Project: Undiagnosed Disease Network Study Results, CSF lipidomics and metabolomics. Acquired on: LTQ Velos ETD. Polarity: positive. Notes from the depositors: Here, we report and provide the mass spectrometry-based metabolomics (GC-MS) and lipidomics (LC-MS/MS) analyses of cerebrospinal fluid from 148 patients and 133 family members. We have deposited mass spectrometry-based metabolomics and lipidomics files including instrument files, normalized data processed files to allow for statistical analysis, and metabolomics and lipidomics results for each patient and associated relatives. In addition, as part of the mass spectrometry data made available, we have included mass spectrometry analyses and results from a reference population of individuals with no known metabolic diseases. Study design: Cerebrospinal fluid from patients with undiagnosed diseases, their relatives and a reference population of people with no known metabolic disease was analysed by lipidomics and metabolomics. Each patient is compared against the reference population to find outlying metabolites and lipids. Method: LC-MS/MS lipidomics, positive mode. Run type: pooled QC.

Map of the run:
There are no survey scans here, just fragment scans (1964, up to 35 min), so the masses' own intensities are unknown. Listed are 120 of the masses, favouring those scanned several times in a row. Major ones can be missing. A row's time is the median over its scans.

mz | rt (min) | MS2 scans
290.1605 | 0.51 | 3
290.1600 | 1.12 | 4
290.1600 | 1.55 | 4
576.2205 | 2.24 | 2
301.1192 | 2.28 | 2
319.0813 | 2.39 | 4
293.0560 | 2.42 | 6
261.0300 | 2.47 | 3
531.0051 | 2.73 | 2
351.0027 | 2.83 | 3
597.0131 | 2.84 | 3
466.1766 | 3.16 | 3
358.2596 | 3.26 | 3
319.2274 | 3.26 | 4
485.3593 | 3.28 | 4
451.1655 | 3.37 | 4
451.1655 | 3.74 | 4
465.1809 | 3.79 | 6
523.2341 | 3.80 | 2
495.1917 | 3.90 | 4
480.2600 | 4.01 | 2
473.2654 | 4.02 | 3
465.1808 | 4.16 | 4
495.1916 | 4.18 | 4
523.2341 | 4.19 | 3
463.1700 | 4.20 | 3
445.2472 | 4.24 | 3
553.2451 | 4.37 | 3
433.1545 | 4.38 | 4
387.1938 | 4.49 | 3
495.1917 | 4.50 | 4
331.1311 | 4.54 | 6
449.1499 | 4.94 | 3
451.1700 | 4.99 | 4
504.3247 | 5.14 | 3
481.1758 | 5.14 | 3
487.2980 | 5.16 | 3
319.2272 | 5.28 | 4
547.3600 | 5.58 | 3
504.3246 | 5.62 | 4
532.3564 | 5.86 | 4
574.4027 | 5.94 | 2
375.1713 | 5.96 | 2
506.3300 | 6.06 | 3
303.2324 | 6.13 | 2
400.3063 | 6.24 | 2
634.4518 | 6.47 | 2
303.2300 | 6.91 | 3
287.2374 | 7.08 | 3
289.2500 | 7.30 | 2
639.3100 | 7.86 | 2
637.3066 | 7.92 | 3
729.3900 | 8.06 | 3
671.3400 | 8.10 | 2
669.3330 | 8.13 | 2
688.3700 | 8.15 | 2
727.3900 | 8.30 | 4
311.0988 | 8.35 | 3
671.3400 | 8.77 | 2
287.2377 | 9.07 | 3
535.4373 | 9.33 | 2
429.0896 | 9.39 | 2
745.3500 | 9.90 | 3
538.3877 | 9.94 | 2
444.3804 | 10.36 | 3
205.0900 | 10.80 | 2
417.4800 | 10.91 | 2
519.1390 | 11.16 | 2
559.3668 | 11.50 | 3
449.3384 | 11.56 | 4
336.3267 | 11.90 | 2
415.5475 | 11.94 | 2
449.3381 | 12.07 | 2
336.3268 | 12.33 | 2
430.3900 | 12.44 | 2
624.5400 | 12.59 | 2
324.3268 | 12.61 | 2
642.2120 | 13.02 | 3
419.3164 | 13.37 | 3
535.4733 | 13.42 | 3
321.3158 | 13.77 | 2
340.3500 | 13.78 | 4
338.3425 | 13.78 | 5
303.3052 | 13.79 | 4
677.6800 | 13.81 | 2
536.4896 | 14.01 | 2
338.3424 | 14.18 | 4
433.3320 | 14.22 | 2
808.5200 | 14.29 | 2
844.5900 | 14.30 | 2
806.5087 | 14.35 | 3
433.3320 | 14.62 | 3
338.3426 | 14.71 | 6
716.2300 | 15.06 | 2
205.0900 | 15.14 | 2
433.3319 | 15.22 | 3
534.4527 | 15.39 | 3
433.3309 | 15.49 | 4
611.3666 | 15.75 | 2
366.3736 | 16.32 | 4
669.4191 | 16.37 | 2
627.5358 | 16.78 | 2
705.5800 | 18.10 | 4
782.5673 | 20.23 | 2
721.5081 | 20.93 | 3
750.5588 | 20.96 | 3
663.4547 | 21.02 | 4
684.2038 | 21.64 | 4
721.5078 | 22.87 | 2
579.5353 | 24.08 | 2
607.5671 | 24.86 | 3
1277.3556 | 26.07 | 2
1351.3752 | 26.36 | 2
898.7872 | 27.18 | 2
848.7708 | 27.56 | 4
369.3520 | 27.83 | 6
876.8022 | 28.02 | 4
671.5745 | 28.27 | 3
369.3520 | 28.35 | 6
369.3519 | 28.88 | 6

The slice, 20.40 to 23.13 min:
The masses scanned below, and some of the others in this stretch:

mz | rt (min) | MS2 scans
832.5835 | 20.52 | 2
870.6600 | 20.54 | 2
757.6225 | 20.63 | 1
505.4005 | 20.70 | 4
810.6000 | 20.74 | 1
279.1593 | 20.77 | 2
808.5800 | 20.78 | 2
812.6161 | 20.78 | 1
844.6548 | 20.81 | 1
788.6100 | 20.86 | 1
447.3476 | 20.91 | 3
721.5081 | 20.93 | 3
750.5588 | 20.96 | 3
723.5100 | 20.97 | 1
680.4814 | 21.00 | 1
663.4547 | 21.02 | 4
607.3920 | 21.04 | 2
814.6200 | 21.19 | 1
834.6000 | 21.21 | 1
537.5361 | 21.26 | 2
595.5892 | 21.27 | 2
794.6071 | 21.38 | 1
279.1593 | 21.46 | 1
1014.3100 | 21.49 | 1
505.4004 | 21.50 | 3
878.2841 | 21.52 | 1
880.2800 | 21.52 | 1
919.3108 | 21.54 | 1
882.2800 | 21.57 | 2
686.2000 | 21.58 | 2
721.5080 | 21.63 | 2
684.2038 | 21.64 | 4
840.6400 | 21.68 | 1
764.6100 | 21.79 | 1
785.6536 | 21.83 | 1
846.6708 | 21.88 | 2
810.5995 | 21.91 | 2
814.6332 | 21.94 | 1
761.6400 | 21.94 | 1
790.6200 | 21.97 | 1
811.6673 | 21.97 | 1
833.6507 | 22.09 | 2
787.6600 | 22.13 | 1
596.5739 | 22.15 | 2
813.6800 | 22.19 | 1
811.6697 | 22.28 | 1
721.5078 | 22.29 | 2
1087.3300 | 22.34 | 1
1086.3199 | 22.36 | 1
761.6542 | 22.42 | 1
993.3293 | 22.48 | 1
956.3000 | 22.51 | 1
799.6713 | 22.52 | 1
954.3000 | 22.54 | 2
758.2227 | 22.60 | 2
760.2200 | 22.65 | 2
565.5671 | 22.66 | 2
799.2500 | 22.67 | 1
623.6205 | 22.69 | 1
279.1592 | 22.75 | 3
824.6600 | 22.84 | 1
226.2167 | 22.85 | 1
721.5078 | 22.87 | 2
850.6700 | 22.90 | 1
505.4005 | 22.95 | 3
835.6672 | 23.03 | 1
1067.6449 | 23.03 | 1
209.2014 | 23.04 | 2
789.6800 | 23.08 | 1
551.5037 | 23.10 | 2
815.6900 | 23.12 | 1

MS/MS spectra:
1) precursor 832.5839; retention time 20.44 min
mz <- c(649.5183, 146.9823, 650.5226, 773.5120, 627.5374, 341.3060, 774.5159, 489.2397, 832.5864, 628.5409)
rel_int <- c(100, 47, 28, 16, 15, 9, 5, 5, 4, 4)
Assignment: The ion is C46H84NNaO8P+. Class: Glycerophospholipids.
Assigned peaks:
  146.9823 C2H5NaO4P+
  341.3060 C21H41O3+
  489.2397 C25H39NaO6P+
  627.5374 C41H71O4+
  773.5120 C43H75NaO8P+
  832.5864 C46H84NNaO8P+ precursor

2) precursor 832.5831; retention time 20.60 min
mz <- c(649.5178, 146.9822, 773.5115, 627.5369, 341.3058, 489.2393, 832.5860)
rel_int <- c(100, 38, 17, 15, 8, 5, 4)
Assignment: Tentatively the lipid PC 38:4 (C46H84NO8P, [M+Na]+).
Assigned peaks:
  146.9822 C2H5NaO4P+
  341.3058 C21H41O3+
  489.2393 C25H39NaO6P+
  627.5369 C41H71O4+
  773.5115 C43H75NaO8P+
  832.5860 C46H84NNaO8P+ precursor

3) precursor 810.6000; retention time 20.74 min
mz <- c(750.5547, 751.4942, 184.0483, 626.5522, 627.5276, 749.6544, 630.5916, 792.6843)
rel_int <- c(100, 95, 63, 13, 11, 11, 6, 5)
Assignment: The ion is C44H86NNaO8P+. This scan alone may not settle the call.

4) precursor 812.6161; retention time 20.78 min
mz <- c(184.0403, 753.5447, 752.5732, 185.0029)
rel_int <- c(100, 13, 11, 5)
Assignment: Tentatively the lipid PC 38:3 (C46H86NO8P, [M+H]+). This scan alone may not settle the call.
Assigned peaks:
  184.0403 C11H6NO2+
  752.5732 C44H81O7P+•
  753.5447 C43H78O8P+

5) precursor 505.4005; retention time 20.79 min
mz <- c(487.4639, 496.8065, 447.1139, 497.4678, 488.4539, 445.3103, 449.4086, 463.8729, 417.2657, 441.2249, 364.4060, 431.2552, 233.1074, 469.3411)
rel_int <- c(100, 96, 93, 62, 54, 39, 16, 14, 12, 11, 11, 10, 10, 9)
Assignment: Ion formula probably C30H53N2O4+. This scan alone may not settle the call. Much of the strong signal is not assigned to this ion.

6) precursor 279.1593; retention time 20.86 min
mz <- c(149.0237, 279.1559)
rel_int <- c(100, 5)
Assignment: C16H23O4+; most likely C16H22O4 as [M+H]+. No structure assigned. Class: Benzene and substituted derivatives.
Assigned peaks:
  149.0237 C8H5O3+
Possible structures for C16H22O4 [M+H]+ (probability):
  Dibutyl phthalate, CCCCOC(=O)c1ccccc1C(=O)OCCCC: 0.30
  Diisobutyl phthalate, CC(C)COC(=O)c1ccccc1C(=O)OCC(C)C: 0.07
  Octyl hydrogen phthalate, CCCCCCCCOC(=O)c1ccccc1C(=O)O: 0.06
  something else: 0.57

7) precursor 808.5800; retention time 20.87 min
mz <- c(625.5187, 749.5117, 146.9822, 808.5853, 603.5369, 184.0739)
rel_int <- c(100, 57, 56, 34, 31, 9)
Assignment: Ion formula probably C44H84NNaO8P+.
Assigned peaks:
  146.9822 C2H5NaO4P+
  603.5369 C39H71O4+
  749.5117 C41H75NaO8P+
  808.5853 C44H84NNaO8P+ precursor

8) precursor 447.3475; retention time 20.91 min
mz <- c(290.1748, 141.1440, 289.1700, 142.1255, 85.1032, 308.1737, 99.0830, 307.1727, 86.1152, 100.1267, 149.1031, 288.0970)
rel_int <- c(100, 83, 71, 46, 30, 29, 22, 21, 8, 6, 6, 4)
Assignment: Ion formula probably C28H47O4+. Much of the strong signal is not assigned to this ion.

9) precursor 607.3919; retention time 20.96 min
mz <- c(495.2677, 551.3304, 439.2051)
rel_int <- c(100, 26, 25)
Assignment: C38H56O4P+; most likely C38H55O4P as [M+H]+. No structure assigned. Class: Organic phosphoric acids and derivatives.
Assigned peaks:
  439.2051 C26H32O4P+
  495.2677 C30H40O4P+
  551.3304 C34H48O4P+
Possible structures for C38H55O4P [M+H]+ (probability):
  CC(C)(C)c1ccc(OP(=O)(Oc2ccc(C(C)(C)C)cc2C(C)(C)C)Oc2ccc(C(C)(C)C)cc2C(C)(C)C)cc1 (in silico): 0.16
  (2-tert-butylphenyl) bis(2,4-ditert-butylphenyl) phosphate, CC(C)(C)c1ccc(OP(=O)(Oc2ccccc2C(C)(C)C)Oc2ccc(C(C)(C)C)cc2C(C)(C)C)c(C(C)(C)C)c1: 0.04
  something else: 0.80

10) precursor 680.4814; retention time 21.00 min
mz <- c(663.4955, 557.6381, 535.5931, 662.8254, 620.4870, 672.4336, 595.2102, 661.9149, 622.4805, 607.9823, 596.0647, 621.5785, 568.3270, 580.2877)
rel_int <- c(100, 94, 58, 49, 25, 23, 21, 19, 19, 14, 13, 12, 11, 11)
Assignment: Ion formula probably C42H67NO4P+. Another ion of the same compound would help confirm this. Much of the strong signal is not assigned to this ion.

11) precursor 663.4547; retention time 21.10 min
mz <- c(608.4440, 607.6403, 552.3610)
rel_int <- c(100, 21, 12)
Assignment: The ion is C42H64O4P+. This scan alone may not settle the call. Much of the strong signal is not assigned to this ion.

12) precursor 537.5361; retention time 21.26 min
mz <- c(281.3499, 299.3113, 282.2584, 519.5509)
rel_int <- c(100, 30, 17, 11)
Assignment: The ion is C34H69N2O2+. This scan alone may not settle the call. Much of the strong signal is not assigned to this ion.

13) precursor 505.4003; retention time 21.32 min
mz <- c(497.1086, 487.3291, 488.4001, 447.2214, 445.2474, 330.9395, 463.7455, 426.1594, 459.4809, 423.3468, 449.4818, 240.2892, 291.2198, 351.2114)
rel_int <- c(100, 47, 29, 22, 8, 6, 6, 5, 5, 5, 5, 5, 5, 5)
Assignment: Ion formula probably C30H53N2O4+. This scan alone may not settle the call.

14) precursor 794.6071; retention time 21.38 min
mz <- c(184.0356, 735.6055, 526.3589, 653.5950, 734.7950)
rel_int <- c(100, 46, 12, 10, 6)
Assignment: Ion formula probably C46H85NO7P+. This scan alone may not settle the call.

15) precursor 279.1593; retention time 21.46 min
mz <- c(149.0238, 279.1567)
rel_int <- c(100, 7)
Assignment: C16H23O4+; most likely C16H22O4 as [M+H]+. No structure assigned. Class: Benzene and substituted derivatives. This scan alone may not settle the call.
Assigned peaks:
  149.0238 C8H5O3+
  279.1567 C16H23O4+ precursor
Possible structures for C16H22O4 [M+H]+ (probability):
  Dibutyl phthalate, CCCCOC(=O)c1ccccc1C(=O)OCCCC: 0.47
  Diisobutyl phthalate, CC(C)COC(=O)c1ccccc1C(=O)OCC(C)C: 0.06
  Octyl hydrogen phthalate, CCCCCCCCOC(=O)c1ccccc1C(=O)O: 0.04
  something else: 0.43

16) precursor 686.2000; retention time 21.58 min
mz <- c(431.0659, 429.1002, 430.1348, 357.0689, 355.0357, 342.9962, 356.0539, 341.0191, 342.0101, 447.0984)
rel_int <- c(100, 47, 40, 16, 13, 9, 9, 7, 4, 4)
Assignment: Reads as siloxane background ion. This scan alone may not settle the call.

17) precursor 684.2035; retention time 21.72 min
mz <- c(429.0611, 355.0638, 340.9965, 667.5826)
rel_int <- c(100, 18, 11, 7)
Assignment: Reads as siloxane background ion. This scan alone may not settle the call.

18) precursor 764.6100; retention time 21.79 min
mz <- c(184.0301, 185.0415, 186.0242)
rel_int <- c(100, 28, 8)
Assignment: Ion formula probably C42H85NO8P+. The selected precursor is its M+2 isotope peak.

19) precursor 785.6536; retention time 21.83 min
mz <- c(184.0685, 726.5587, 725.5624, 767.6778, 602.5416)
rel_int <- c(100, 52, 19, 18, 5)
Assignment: The ion is C45H90N2O6P+.

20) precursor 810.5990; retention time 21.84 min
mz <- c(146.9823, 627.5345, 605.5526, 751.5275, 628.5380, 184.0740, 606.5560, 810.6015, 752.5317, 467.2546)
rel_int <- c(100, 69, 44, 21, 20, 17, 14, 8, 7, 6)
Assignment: The ion is C44H86NNaO8P+.
Assigned peaks:
  146.9823 C2H5NaO4P+
  467.2546 C23H41NaO6P+
  605.5526 C39H73O4+
  751.5275 C41H77NaO8P+
  810.6015 C44H86NNaO8P+ precursor

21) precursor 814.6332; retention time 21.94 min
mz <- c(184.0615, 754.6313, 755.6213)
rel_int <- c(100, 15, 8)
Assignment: C46H89NO8P+; most likely C46H88NO8P as [M+H]+. No structure assigned. Class: Glycerophospholipids. This scan alone may not settle the call.
Assigned peaks:
  184.0615 C8H10NO4+

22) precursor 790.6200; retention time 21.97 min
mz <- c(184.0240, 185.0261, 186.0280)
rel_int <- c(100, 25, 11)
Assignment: Ion formula probably C47H84NO8+.
Assigned peaks:
  184.0240 C7H6NO5+

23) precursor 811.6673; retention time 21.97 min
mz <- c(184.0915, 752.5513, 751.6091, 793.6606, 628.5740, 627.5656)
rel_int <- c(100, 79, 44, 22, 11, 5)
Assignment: Ion formula probably C47H92N2O6P+. This scan alone may not settle the call. Much of the strong signal is not assigned to this ion.

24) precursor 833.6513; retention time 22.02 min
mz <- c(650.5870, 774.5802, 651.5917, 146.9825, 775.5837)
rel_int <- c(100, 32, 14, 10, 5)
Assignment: C47H91N2NaO6P+; most likely C47H91N2O6P as [M+Na]+. No structure assigned.
Assigned peaks:
  146.9825 C2H5NaO4P+
  774.5802 C44H82NNaO6P+

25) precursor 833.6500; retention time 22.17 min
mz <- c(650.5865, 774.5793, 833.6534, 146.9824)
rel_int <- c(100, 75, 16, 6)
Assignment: Likely the lipid SM 42:3;O2 (C47H91N2O6P, [M+Na]+).
Assigned peaks:
  146.9824 C2H5NaO4P+
  774.5793 C44H82NNaO6P+
  833.6534 C47H91N2NaO6P+ precursor

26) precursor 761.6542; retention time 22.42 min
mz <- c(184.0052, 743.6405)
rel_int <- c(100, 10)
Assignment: Ion formula probably C43H90N2O6P+. Much of the strong signal is not assigned to this ion.

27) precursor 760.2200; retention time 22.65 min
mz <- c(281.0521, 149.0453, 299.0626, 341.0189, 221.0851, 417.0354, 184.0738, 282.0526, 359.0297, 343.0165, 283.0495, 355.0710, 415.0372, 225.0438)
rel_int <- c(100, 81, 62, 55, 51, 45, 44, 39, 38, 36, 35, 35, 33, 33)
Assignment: Small ions: 149.0453 C5H9O5+. No confident formula. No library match.

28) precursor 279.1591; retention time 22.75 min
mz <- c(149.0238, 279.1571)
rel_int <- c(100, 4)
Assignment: C16H23O4+; most likely C16H22O4 as [M+H]+. No structure assigned. Class: Benzene and substituted derivatives.
Assigned peaks:
  149.0238 C8H5O3+
  279.1571 C16H23O4+ precursor
Possible structures for C16H22O4 [M+H]+ (probability):
  Dibutyl phthalate, CCCCOC(=O)c1ccccc1C(=O)OCCCC: 0.21
  Octyl hydrogen phthalate, CCCCCCCCOC(=O)c1ccccc1C(=O)O: 0.06
  Diisobutyl phthalate, CC(C)COC(=O)c1ccccc1C(=O)OCC(C)C: 0.06
  something else: 0.67

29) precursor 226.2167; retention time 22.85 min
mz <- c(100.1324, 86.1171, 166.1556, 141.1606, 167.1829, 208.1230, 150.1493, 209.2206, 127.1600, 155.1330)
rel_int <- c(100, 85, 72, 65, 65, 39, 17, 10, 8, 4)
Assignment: Ion formula probably C14H28NO+. This scan alone may not settle the call. Much of the strong signal is not assigned to this ion.

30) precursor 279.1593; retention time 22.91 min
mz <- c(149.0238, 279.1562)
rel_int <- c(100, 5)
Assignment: C16H23O4+; most likely C16H22O4 as [M+H]+. No structure assigned.
Assigned peaks:
  149.0238 C8H5O3+
Possible structures for C16H22O4 [M+H]+ (probability):
  Dibutyl phthalate, CCCCOC(=O)c1ccccc1C(=O)OCCCC: 0.35
  Diisobutyl phthalate, CC(C)COC(=O)c1ccccc1C(=O)OCC(C)C: 0.06
  Octyl hydrogen phthalate, CCCCCCCCOC(=O)c1ccccc1C(=O)O: 0.06
  something else: 0.53

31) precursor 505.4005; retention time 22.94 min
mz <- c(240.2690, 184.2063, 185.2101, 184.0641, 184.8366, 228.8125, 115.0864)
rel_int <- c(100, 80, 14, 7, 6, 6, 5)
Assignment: Ion formula probably C30H53N2O4+. This scan alone may not settle the call.
Assigned peaks:
  115.0864 C5H11N2O+
  184.2063 C12H26N+
  240.2690 C16H34N+

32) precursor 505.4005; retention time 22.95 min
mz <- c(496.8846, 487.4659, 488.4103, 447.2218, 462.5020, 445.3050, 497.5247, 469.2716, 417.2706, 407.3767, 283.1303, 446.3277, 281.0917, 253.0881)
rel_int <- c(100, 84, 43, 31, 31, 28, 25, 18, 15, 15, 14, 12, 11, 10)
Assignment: Ion formula probably C30H53N2O4+. This scan alone may not settle the call.

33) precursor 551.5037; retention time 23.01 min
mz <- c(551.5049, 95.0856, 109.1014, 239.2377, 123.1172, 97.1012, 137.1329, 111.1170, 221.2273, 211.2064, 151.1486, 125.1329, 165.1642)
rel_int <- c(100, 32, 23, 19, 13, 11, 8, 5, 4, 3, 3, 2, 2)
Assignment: The ion is C35H67O4+. Class: Glycerolipids.
Assigned peaks:
  95.0856 C7H11+
  97.1012 C7H13+
  109.1014 C8H13+
  111.1170 C8H15+
  123.1172 C9H15+
  125.1329 C9H17+
  137.1329 C10H17+
  151.1486 C11H19+
  165.1642 C12H21+
  211.2064 C14H27O+
  221.2273 C16H29+
  239.2377 C16H31O+
  551.5049 C35H67O4+ precursor

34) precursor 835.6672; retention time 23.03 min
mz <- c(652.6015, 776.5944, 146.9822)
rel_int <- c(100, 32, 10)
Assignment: [M+Na]+ of SM 42:2;O2, C47H93N2O6P.
Assigned peaks:
  146.9822 C2H5NaO4P+
  652.6015 C42H79NNaO2+
  776.5944 C44H84NNaO6P+

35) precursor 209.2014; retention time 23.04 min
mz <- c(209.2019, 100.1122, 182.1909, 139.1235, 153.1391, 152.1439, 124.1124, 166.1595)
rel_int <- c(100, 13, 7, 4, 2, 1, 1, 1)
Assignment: C13H25N2+; most likely C13H24N2 as [M+H]+. No structure assigned.
Assigned peaks:
  100.1122 C6H14N+
  124.1124 C8H14N+
  139.1235 C8H15N2+
  152.1439 C10H18N+
  153.1391 C9H17N2+
  166.1595 C11H20N+
  182.1909 C12H24N+
  209.2019 C13H25N2+ precursor

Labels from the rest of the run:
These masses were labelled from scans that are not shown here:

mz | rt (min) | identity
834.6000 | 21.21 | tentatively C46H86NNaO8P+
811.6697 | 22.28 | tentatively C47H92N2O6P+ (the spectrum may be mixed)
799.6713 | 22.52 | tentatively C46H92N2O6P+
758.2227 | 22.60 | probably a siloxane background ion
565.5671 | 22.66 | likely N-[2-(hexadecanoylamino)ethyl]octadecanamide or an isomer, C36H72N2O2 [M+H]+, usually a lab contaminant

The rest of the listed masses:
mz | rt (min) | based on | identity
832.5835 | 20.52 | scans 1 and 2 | tentatively PC 38:4, C46H84NO8P [M+Na]+
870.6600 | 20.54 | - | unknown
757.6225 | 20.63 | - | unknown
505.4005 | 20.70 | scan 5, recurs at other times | tentatively C30H53N2O4+ (the spectrum may be mixed) (perhaps background, or a peak's tail)
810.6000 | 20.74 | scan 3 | probably C44H86NNaO8P+
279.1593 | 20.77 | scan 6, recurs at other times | probably C16H22O4 [M+H]+ (perhaps background, or a peak's tail)
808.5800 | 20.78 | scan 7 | tentatively C44H84NNaO8P+
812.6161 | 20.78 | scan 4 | tentatively PC 38:3, C46H86NO8P [M+H]+
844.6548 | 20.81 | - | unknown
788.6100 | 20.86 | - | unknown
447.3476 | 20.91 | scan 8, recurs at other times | tentatively C28H47O4+ (the spectrum may be mixed) (perhaps background, or a peak's tail)
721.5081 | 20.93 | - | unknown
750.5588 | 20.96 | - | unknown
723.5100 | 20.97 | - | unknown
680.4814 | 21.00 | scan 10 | tentatively C42H67NO4P+ (the spectrum may be mixed)
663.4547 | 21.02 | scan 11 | probably C42H64O4P+ (the spectrum may be mixed)
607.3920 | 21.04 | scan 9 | probably C38H55O4P [M+H]+
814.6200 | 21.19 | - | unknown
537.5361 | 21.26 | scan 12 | probably C34H69N2O2+ (the spectrum may be mixed)
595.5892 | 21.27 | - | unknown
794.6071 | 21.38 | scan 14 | tentatively C46H85NO7P+
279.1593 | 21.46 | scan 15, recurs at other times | probably C16H22O4 [M+H]+ (perhaps background, or a peak's tail)
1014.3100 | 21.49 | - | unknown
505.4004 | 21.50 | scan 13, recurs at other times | tentatively C30H53N2O4+ (perhaps background, or a peak's tail)
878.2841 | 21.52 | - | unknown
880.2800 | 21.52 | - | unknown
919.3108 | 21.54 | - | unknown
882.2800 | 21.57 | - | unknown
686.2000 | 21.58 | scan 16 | probably a siloxane background ion
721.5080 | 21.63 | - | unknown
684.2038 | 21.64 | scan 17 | probably a siloxane background ion
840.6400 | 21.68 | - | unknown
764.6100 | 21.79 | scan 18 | perhaps an isotope peak of C42H85NO8P+
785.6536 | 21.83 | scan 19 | probably C45H90N2O6P+
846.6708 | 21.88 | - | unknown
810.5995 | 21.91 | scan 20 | C44H86NNaO8P+
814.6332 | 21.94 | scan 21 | probably C46H88NO8P [M+H]+
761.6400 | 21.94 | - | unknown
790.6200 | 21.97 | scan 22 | tentatively C47H84NO8+
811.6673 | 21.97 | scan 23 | tentatively C47H92N2O6P+ (the spectrum may be mixed)
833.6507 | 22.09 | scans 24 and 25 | likely SM 42:3;O2, C47H91N2O6P [M+Na]+
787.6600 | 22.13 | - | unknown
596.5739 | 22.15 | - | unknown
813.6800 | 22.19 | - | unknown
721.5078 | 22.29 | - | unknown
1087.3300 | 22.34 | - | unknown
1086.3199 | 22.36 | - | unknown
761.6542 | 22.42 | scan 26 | tentatively C43H90N2O6P+ (the spectrum may be mixed)
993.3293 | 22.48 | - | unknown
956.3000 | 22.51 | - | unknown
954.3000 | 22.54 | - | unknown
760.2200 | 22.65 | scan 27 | unknown
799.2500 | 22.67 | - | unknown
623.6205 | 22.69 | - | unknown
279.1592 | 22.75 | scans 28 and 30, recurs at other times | probably C16H22O4 [M+H]+ (perhaps background, or a peak's tail)
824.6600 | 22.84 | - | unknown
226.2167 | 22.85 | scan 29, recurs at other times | tentatively C14H28NO+ (the spectrum may be mixed) (perhaps background, or a peak's tail)
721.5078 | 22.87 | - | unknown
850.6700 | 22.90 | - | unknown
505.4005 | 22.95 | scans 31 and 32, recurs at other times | tentatively C30H53N2O4+ (perhaps background, or a peak's tail)
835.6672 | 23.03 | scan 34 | SM 42:2;O2, C47H93N2O6P [M+Na]+
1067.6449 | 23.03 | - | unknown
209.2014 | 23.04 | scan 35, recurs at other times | probably C13H24N2 [M+H]+ (perhaps background, or a peak's tail)
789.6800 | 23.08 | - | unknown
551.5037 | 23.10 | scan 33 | C35H67O4+
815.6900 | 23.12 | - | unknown